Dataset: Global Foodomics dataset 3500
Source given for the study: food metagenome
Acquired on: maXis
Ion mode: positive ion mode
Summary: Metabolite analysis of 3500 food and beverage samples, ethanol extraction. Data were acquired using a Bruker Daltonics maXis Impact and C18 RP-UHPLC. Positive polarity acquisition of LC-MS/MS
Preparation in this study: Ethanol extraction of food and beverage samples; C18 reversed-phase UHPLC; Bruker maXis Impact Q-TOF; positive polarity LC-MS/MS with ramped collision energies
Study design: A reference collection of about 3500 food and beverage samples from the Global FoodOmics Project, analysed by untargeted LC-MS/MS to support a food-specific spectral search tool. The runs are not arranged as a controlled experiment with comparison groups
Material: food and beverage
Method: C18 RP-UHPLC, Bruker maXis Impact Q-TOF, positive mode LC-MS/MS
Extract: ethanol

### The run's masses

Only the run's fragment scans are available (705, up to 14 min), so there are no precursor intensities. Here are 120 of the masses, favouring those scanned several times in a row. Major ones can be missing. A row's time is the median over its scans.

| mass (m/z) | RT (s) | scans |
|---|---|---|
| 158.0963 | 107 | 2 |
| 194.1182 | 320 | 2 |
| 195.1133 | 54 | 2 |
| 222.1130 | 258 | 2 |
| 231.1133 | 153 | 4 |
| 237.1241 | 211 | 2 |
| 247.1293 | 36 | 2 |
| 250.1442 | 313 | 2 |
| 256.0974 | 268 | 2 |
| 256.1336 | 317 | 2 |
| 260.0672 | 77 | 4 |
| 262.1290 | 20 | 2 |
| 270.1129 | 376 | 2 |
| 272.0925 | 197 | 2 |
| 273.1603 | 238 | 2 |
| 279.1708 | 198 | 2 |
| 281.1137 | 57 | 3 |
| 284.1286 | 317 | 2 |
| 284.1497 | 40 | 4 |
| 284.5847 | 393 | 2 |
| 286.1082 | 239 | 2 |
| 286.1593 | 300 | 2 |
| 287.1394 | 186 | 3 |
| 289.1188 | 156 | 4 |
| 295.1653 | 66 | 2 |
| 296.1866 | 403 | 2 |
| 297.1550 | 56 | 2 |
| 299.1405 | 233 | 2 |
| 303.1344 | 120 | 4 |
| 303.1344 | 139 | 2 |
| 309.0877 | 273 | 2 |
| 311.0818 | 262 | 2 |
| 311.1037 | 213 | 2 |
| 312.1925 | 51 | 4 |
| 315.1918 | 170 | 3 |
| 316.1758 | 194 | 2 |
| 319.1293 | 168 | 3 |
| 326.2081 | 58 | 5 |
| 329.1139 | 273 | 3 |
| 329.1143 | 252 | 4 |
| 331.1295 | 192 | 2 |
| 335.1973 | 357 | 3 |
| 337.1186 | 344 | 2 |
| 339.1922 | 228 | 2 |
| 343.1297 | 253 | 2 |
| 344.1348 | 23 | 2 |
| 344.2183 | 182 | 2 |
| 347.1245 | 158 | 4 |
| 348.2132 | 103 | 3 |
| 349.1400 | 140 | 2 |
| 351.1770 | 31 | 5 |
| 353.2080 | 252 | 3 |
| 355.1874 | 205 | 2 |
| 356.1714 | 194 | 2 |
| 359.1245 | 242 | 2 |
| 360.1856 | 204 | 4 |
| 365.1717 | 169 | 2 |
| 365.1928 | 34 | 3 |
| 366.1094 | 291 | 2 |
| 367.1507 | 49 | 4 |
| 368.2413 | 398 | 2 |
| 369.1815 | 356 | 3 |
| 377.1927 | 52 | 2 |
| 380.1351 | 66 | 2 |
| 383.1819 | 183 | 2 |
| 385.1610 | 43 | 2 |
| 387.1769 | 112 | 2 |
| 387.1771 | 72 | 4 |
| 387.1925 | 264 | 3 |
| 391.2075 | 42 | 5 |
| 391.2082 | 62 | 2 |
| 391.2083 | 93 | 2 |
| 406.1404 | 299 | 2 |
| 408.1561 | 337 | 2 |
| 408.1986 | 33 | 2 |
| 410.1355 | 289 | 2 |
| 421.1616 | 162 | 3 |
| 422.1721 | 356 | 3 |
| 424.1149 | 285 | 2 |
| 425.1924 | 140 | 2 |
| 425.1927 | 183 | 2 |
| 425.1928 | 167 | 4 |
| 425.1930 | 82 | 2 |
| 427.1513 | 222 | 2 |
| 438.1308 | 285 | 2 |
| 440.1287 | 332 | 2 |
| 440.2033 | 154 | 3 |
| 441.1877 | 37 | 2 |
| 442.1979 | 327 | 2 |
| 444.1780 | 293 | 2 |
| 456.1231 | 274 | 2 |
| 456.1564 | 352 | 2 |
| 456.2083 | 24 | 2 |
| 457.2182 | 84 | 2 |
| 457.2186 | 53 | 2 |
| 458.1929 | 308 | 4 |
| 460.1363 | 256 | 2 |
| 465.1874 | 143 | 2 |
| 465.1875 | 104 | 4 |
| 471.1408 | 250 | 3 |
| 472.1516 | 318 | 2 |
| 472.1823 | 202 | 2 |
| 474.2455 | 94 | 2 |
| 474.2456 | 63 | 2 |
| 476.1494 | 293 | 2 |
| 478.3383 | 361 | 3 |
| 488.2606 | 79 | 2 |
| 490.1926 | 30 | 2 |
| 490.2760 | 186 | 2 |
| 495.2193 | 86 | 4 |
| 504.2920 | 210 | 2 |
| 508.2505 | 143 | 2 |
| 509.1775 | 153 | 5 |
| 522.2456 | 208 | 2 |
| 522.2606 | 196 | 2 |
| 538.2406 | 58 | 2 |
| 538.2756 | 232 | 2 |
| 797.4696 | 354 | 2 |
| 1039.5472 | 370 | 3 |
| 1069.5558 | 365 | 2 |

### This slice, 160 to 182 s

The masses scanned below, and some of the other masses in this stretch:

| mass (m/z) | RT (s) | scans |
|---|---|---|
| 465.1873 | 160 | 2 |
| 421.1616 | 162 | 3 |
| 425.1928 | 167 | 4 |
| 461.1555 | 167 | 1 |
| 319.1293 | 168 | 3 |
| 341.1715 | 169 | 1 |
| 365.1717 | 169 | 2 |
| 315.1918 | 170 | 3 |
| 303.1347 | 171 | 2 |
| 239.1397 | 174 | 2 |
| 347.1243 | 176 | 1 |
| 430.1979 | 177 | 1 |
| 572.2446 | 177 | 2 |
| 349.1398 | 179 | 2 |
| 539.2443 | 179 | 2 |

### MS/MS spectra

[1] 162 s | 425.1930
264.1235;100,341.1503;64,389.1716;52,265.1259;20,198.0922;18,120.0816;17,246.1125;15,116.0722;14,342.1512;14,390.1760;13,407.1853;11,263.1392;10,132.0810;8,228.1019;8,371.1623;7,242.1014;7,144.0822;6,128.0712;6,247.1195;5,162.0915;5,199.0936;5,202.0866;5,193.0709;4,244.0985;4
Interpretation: C20H29N2O8+; most likely C20H28N2O8 as [M+H]+. No structure assigned. Likely class: Carboxylic acids and derivatives.
Chance of each structure for C20H28N2O8 [M+H]+:
0.19 O=C(CNC(Cc1ccccc1)C(=O)N1CCCC1C(=O)O)C(O)C(O)C(O)CO (in silico)
0.04 O=C(O)C1CCCN1C(=O)C(Cc1ccccc1)NCC1(O)OC(CO)C(O)C1O (in silico)
0.77 other
Peak assignments:
120.0816 = C8H10N+
128.0712 = C6H10NO2+
132.0810 = C9H10N+
144.0822 = C10H10N+
162.0915 = C10H12NO+
193.0709 = C7H13O6+
198.0922 = C13H12NO+
202.0866 = C12H12NO2+
228.1019 = C14H14NO2+ (C6H15NO6 lost)
246.1125 = C14H16NO3+ (C6H13NO5 lost)
263.1392 = C14H19N2O3+ (C6H10O5 lost)
264.1235 = C14H18NO4+ (C6H11NO4 lost)
341.1503 = C19H21N2O4+
389.1716 = C20H25N2O6+ (2 H2O lost)

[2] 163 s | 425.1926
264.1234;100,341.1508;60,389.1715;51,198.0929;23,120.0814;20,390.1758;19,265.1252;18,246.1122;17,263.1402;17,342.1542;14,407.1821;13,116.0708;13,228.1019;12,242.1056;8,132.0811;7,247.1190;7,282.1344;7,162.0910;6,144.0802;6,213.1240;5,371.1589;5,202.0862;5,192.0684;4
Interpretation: C20H29N2O8+; most likely C20H28N2O8 as [M+H]+. No structure assigned.
Chance of each structure for C20H28N2O8 [M+H]+:
0.19 O=C(CNC(Cc1ccccc1)C(=O)N1CCCC1C(=O)O)C(O)C(O)C(O)CO (in silico)
0.04 O=C(O)C1CCCN1C(=O)C(Cc1ccccc1)NCC1(O)OC(CO)C(O)C1O (in silico)
0.77 other
Peak assignments:
116.0708 = C5H10NO2+
120.0814 = C8H10N+
132.0811 = C9H10N+
162.0910 = C10H12NO+
198.0929 = C13H12NO+
202.0862 = C12H12NO2+
213.1240 = C10H17N2O3+
228.1019 = C14H14NO2+ (C6H15NO6 lost)
247.1190 = C11H19O6+ (C9H10N2O2 lost)
263.1402 = C14H19N2O3+ (C6H10O5 lost)
264.1234 = C14H18NO4+ (C6H11NO4 lost)
282.1344 = C14H20NO5+ (C6H9NO3 lost)
341.1508 = C19H21N2O4+
389.1715 = C20H25N2O6+ (2 H2O lost)
407.1821 = C20H27N2O7+ (H2O lost)

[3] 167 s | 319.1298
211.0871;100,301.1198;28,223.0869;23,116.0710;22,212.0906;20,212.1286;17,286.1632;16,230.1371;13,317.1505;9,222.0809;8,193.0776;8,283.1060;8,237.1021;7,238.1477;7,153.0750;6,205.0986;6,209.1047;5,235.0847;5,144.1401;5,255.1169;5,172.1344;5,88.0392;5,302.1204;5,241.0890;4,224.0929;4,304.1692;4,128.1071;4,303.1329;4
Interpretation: C16H19N2O5+; most likely C16H18N2O5 as [M+H]+. No structure assigned.
Peak assignments:
88.0392 = C3H6NO2+
116.0710 = C5H10NO2+
128.1071 = C7H14NO+ (C9H5NO4 lost)
205.0986 = C11H13N2O2+ (C5H6O3 lost)
211.0871 = C13H11N2O+ (C3H8O4 lost)
223.0869 = C14H11N2O+
237.1021 = C15H13N2O+
301.1198 = C16H17N2O4+ (H2O lost)

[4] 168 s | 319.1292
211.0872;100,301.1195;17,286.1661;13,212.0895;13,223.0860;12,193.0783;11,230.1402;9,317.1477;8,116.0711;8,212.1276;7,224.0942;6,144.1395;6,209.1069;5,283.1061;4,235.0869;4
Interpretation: Candidate ion formulas, none certain: C16H19N2O5+ 0.75. Top candidate: [M+H]+ of C16H18N2O5. Assuming C16H19N2O5+: assigned ions: 301.1195 C16H17N2O4+, 235.0869 C15H11N2O+, 211.0872 C13H11N2O+, 209.1069 C14H13N2+, 116.0711 C5H10NO2+. Mass differences fit H2O to 301.1195.

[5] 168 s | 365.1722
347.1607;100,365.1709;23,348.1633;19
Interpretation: Candidate ion formulas, none certain: C18H25N2O6+ 0.40. Mass differences fit H2O to 347.1607.

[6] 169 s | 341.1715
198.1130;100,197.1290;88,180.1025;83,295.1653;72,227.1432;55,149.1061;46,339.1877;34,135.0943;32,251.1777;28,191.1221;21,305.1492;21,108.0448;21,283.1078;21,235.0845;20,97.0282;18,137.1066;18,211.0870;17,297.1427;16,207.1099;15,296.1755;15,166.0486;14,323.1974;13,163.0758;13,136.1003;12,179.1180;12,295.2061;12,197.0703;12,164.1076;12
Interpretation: C16H25N2O6+; most likely C16H24N2O6 as [M+H]+. No structure assigned.
Chance of each structure for C16H24N2O6 [M+H]+:
0.26 Miridesap, O=C(O)C1CCCN1C(=O)CCCCC(=O)N1CCCC1C(=O)O
0.74 other
Peak assignments:
97.0282 = C5H5O2+
108.0448 = C6H6NO+
163.0758 = C10H11O2+ (C6H14N2O4 lost)
164.1076 = C10H14NO+ (C6H11NO5 lost)
179.1180 = C10H15N2O+ (C6H10O5 lost)
180.1025 = C10H14NO2+ (C6H11NO4 lost)
197.1290 = C10H17N2O2+ (C6H8O4 lost)
198.1130 = C10H16NO3+ (C6H9NO3 lost)
211.0870 = C13H11N2O+
235.0845 = C12H13NO4+•
295.1653 = C15H23N2O4+ (CH2O2 lost)

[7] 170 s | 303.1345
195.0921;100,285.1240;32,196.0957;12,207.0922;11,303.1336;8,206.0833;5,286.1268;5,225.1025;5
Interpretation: Tentatively Aspergillspin B, OCC(O)C(O)CC(O)c1nccc2c1[nH]c1ccccc12 (C16H18N2O4, [M+H]+). Likely class: Harmala alkaloids.
Chance of each structure for C16H18N2O4 [M+H]+:
0.63 Aspergillspin B, OCC(O)C(O)CC(O)c1nccc2c1[nH]c1ccccc12
0.37 other
Peak assignments:
195.0921 = C13H11N2+ (C3H8O4 lost)
207.0922 = C14H11N2+
225.1025 = C14H13N2O+ (C2H6O3 lost)
285.1240 = C16H17N2O3+ (H2O lost)
303.1336 = C16H19N2O4+ precursor

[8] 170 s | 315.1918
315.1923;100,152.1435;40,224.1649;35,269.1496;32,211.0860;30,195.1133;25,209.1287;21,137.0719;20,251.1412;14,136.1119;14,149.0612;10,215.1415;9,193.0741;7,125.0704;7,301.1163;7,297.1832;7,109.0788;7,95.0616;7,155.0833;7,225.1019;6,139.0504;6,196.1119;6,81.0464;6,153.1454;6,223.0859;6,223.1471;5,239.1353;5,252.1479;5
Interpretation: Candidate ion formulas, none certain: C15H27N2O5+ 0.75. Top candidate: [M+H]+ of C15H26N2O5. Assuming C15H27N2O5+: fragments: 269.1496 C13H21N2O4+, 224.1649 C13H22NO2+, 209.1287 C11H17N2O2+, 196.1119 C14H14N+, 195.1133 C10H15N2O2+, 152.1435 C10H18N+, 139.0504 C6H7N2O2+, 137.0719 C7H9N2O+, 136.1119 C9H14N+, 125.0704 C6H9N2O+, 95.0616 C5H7N2+. Mass differences fit C2H6O to 269.1496.

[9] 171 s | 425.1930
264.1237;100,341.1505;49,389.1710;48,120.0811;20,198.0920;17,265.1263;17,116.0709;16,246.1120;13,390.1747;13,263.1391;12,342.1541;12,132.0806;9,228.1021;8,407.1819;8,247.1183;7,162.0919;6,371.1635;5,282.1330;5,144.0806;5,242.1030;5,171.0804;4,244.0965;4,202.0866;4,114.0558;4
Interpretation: C20H29N2O8+; most likely C20H28N2O8 as [M+H]+. No structure assigned. Likely class: Carboxylic acids and derivatives.
Chance of each structure for C20H28N2O8 [M+H]+:
0.19 O=C(CNC(Cc1ccccc1)C(=O)N1CCCC1C(=O)O)C(O)C(O)C(O)CO (in silico)
0.04 O=C(O)C1CCCN1C(=O)C(Cc1ccccc1)NCC1(O)OC(CO)C(O)C1O (in silico)
0.77 other
Peak assignments:
114.0558 = C5H8NO2+
116.0709 = C5H10NO2+
120.0811 = C8H10N+
132.0806 = C9H10N+
144.0806 = C10H10N+
162.0919 = C10H12NO+
171.0804 = C12H11O+
198.0920 = C13H12NO+
202.0866 = C12H12NO2+
228.1021 = C14H14NO2+ (C6H15NO6 lost)
242.1030 = C11H16NO5+ (C9H13NO3 lost)
263.1391 = C14H19N2O3+ (C6H10O5 lost)
264.1237 = C14H18NO4+ (C6H11NO4 lost)
341.1505 = C19H21N2O4+
389.1710 = C20H25N2O6+ (2 H2O lost)
407.1819 = C20H27N2O7+ (H2O lost)

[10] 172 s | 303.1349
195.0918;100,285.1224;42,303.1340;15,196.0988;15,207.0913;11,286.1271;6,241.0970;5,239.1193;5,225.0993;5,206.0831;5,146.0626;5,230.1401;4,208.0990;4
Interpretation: C16H19N2O4+; most likely C16H18N2O4 as [M+H]+. No structure assigned. A better scan would help confirm this.
Peak assignments:
195.0918 = C13H11N2+ (C3H8O4 lost)
207.0913 = C14H11N2+
239.1193 = C15H15N2O+ (CH2O2 + H2O lost)
241.0970 = C14H13N2O2+ (C2H6O2 lost)
303.1340 = C16H19N2O4+ precursor

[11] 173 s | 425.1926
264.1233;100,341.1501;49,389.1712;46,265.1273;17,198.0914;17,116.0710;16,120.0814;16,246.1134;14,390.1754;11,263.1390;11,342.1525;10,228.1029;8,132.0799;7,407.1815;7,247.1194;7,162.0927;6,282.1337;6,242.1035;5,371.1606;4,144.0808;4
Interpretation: C20H29N2O8+; most likely C20H28N2O8 as [M+H]+. No structure assigned. Likely class: Carboxylic acids and derivatives.
Chance of each structure for C20H28N2O8 [M+H]+:
0.19 O=C(CNC(Cc1ccccc1)C(=O)N1CCCC1C(=O)O)C(O)C(O)C(O)CO (in silico)
0.04 O=C(O)C1CCCN1C(=O)C(Cc1ccccc1)NCC1(O)OC(CO)C(O)C1O (in silico)
0.77 other
Peak assignments:
116.0710 = C5H10NO2+
120.0814 = C8H10N+
144.0808 = C10H10N+
162.0927 = C10H12NO+
198.0914 = C13H12NO+
228.1029 = C14H14NO2+ (C6H15NO6 lost)
242.1035 = C11H16NO5+ (C9H13NO3 lost)
246.1134 = C14H16NO3+ (C6H13NO5 lost)
263.1390 = C14H19N2O3+ (C6H10O5 lost)
264.1233 = C14H18NO4+ (C6H11NO4 lost)
282.1337 = C14H20NO5+ (C6H9NO3 lost)
341.1501 = C19H21N2O4+
371.1606 = C20H23N2O5+ (3 H2O lost)
389.1712 = C20H25N2O6+ (2 H2O lost)
407.1815 = C20H27N2O7+ (H2O lost)

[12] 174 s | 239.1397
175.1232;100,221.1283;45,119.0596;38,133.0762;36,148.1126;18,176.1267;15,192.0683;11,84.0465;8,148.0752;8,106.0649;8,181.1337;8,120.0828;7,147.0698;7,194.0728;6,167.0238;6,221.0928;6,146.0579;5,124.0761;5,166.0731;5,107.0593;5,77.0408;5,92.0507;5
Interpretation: Tentative composition C12H19N2O3+. The call may need more than this one scan.
Peak assignments:
92.0507 = C6H6N+ (C6H13NO3 lost)
106.0649 = C7H8N+ (C5H11NO3 lost)
124.0761 = C7H10NO+ (C5H9NO2 lost)
133.0762 = C8H9N2+ (C4H10O3 lost)
148.0752 = C9H10NO+ (C3H9NO2 lost)
148.1126 = C10H14N+ (C2H5NO3 lost)
175.1232 = C11H15N2+ (CH2O2 + H2O lost)
181.1337 = C10H17N2O+ (C2H2O2 lost)
221.1283 = C12H17N2O2+ (H2O lost)

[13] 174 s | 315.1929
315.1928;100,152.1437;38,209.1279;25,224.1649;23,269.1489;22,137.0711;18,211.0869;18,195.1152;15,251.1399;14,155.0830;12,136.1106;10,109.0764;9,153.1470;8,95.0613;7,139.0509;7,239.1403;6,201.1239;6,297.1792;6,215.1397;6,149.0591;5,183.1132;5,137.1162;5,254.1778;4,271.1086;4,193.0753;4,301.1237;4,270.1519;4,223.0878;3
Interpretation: Small ions: 152.1437 C10H18N+, 139.0509 C6H7N2O2+, 137.0711 C7H9N2O+, 109.0764 C6H9N2+.

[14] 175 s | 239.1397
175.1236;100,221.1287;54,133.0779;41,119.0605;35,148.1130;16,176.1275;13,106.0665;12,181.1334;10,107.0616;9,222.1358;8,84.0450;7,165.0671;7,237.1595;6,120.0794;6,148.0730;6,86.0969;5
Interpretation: C12H19N2O3+; most likely C12H18N2O3 as [M+H]+. No structure assigned.
Peak assignments:
84.0450 = C4H6NO+ (C8H13NO2 lost)
86.0969 = C5H12N+ (C7H7NO3 lost)
107.0616 = C6H7N2+ (C6H12O3 lost)
119.0605 = C7H7N2+ (C5H12O3 lost)
148.1130 = C10H14N+ (C2H5NO3 lost)
165.0671 = C8H9N2O2+ (C4H10O lost)
175.1236 = C11H15N2+ (CH2O2 + H2O lost)
181.1334 = C10H17N2O+ (C2H2O2 lost)
221.1287 = C12H17N2O2+ (H2O lost)

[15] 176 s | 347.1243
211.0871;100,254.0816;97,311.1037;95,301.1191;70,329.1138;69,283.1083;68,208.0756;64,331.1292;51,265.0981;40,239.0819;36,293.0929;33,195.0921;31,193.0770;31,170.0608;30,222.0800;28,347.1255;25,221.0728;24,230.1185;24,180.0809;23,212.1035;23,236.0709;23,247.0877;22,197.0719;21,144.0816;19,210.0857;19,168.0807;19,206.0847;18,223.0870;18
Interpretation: C17H19N2O6+; most likely C17H18N2O6 as [M+H]+. No structure assigned.
Peak assignments:
144.0816 = C10H10N+
168.0807 = C12H10N+ (C5H9NO6 lost)
170.0608 = C11H8NO+ (C6H11NO5 lost)
180.0809 = C13H10N+ (C4H9NO6 lost)
193.0770 = C13H9N2+ (C4H10O6 lost)
195.0921 = C13H11N2+ (C4H8O6 lost)
197.0719 = C12H9N2O+ (C5H10O5 lost)
206.0847 = C14H10N2+•
208.0756 = C14H10NO+ (C3H9NO5 lost)
211.0871 = C13H11N2O+ (C4H8O5 lost)
222.0800 = C14H10N2O+•
223.0870 = C14H11N2O+ (C3H8O5 lost)
230.1185 = C14H16NO2+ (C3H3NO4 lost)
236.0709 = C15H10NO2+
239.0819 = C14H11N2O2+ (C3H8O4 lost)
247.0877 = C16H11N2O+
254.0816 = C15H12NO3+ (C2H7NO3 lost)
265.0981 = C16H13N2O2+
283.1083 = C16H15N2O3+ (CH2O2 + H2O lost)
293.0929 = C17H13N2O3+ (3 H2O lost)
301.1191 = C16H17N2O4+ (CH2O2 lost)
311.1037 = C17H15N2O4+ (2 H2O lost)
329.1138 = C17H17N2O5+ (H2O lost)
347.1255 = C17H19N2O6+ precursor

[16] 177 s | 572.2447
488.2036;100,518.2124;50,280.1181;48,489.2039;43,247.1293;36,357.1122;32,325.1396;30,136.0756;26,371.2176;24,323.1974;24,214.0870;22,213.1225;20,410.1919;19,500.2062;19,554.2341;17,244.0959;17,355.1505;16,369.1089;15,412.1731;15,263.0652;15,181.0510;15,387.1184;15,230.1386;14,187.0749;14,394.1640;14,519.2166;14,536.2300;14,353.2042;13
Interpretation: Mass differences fit H2O to 554.2341, 3 H2O to 518.2124, C6H10O5 to 410.1919. Small ions: 136.0756 C8H10NO+. Possible markers: 136.0756 (tyrosine immonium).

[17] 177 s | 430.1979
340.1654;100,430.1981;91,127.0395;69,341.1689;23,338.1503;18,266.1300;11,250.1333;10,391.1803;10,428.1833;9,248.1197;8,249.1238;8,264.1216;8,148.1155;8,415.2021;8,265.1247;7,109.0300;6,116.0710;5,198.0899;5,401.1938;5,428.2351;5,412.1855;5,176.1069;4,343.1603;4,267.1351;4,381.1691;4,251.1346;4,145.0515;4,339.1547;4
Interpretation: Mass differences fit C6H12O6 to 250.1333. Small ions: 127.0395 C6H7O3+, 116.0710 C5H10NO2+.

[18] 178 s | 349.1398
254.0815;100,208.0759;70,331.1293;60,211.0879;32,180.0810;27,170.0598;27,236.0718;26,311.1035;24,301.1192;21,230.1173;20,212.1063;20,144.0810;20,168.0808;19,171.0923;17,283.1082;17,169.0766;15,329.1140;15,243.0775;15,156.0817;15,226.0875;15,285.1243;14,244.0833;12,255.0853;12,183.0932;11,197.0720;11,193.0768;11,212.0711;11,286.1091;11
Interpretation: C17H21N2O6+; most likely C17H20N2O6 as [M+H]+. No structure assigned.
Peak assignments:
144.0810 = C10H10N+
156.0817 = C11H10N+ (C6H11NO6 lost)
168.0808 = C12H10N+ (C5H11NO6 lost)
169.0766 = C11H9N2+ (C6H12O6 lost)
170.0598 = C11H8NO+ (C6H13NO5 lost)
171.0923 = C11H11N2+ (C6H10O6 lost)
180.0810 = C13H10N+ (C4H11NO6 lost)
183.0932 = C12H11N2+ (C5H10O6 lost)
197.0720 = C12H9N2O+ (C5H12O5 lost)
208.0759 = C14H10NO+
211.0879 = C13H11N2O+ (C4H10O5 lost)
212.0711 = C13H10NO2+ (C4H11NO4 lost)
226.0875 = C14H12NO2+ (C3H9NO4 lost)
230.1173 = C14H16NO2+ (C3H5NO4 lost)
236.0718 = C15H10NO2+
243.0775 = C13H11N2O3+ (C4H10O3 lost)
254.0815 = C15H12NO3+
283.1082 = C16H15N2O3+
285.1243 = C16H17N2O3+ (CH2O2 + H2O lost)
286.1091 = C16H16NO4+ (CH5NO2 lost)
301.1192 = C16H17N2O4+ (CH4O2 lost)
331.1293 = C17H19N2O5+ (H2O lost)

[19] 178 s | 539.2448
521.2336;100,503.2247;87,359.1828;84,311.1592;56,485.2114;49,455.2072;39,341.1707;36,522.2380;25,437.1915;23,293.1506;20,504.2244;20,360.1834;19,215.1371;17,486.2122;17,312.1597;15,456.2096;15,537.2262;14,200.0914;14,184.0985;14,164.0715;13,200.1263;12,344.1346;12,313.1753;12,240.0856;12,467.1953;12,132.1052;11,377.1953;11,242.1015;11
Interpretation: Mass differences fit H2O to 521.2336, 2 H2O to 503.2247.

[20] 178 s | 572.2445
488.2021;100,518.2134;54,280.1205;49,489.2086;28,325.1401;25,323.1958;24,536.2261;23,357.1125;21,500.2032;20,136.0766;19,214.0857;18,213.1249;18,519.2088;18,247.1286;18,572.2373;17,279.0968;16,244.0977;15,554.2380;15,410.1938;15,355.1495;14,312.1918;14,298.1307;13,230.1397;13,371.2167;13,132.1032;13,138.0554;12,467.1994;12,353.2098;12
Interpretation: Mass differences fit 3 H2O to 518.2134. Small ions: 138.0554 C7H8NO2+.

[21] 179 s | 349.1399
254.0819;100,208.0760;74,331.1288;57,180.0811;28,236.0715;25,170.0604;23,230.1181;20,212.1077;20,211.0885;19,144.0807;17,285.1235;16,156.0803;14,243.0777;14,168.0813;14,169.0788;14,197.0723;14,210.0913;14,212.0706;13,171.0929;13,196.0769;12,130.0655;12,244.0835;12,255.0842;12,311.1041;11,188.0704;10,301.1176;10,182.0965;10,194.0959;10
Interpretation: C17H21N2O6+; most likely C17H20N2O6 as [M+H]+. No structure assigned.
Peak assignments:
130.0655 = C9H8N+
144.0807 = C10H10N+
156.0803 = C11H10N+ (C6H11NO6 lost)
168.0813 = C12H10N+ (C5H11NO6 lost)
170.0604 = C11H8NO+ (C6H13NO5 lost)
171.0929 = C11H11N2+ (C6H10O6 lost)
180.0811 = C13H10N+ (C4H11NO6 lost)
182.0965 = C13H12N+ (C4H9NO6 lost)
188.0704 = C11H10NO2+ (C6H11NO4 lost)
196.0769 = C13H10NO+ (C4H11NO5 lost)
197.0723 = C12H9N2O+ (C5H12O5 lost)
208.0760 = C14H10NO+
210.0913 = C14H12NO+ (C3H9NO5 lost)
212.0706 = C13H10NO2+ (C4H11NO4 lost)
212.1077 = C14H14NO+ (C3H7NO5 lost)
230.1181 = C14H16NO2+ (C3H5NO4 lost)
236.0715 = C15H10NO2+
243.0777 = C13H11N2O3+ (C4H10O3 lost)
254.0819 = C15H12NO3+
285.1235 = C16H17N2O3+ (CH2O2 + H2O lost)
331.1288 = C17H19N2O5+ (H2O lost)

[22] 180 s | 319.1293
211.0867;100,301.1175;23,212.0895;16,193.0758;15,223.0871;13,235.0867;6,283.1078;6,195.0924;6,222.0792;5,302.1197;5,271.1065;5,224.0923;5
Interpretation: C16H19N2O5+; most likely C16H18N2O5 as [M+H]+. No structure assigned.
Peak assignments:
193.0758 = C13H9N2+
195.0924 = C13H11N2+ (C3H8O5 lost)
211.0867 = C13H11N2O+ (C3H8O4 lost)
223.0871 = C14H11N2O+
235.0867 = C15H11N2O+
283.1078 = C16H15N2O3+ (2 H2O lost)

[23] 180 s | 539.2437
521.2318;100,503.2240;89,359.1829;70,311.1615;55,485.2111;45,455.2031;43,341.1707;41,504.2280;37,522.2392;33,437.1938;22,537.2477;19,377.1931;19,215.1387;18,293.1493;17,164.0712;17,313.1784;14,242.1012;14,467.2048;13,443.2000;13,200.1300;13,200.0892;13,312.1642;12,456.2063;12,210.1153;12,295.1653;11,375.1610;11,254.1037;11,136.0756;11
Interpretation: Mass differences fit 2 H2O to 503.2240, 3 H2O to 485.2111, C12H20O10 to 215.1387. Small ions: 136.0756 C8H10NO+.

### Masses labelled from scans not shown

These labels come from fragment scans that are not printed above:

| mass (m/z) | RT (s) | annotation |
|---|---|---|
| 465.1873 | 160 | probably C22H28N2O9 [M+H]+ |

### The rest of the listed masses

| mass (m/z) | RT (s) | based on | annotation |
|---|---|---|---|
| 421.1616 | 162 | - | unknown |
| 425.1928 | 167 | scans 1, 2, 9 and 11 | probably C20H28N2O8 [M+H]+ |
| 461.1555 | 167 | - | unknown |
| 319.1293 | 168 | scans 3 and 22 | probably C16H18N2O5 [M+H]+ |
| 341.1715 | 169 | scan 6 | probably C16H24N2O6 [M+H]+ |
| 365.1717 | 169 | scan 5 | unknown |
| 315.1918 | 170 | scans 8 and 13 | unknown |
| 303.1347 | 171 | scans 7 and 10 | tentatively Aspergillspin B, C16H18N2O4 [M+H]+ |
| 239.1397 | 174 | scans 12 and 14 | probably C12H18N2O3 [M+H]+ |
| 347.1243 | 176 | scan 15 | probably C17H18N2O6 [M+H]+ |
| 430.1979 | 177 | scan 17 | unknown |
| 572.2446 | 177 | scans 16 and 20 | unknown |
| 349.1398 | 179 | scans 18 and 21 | probably C17H20N2O6 [M+H]+ |
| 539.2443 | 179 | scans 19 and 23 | unknown |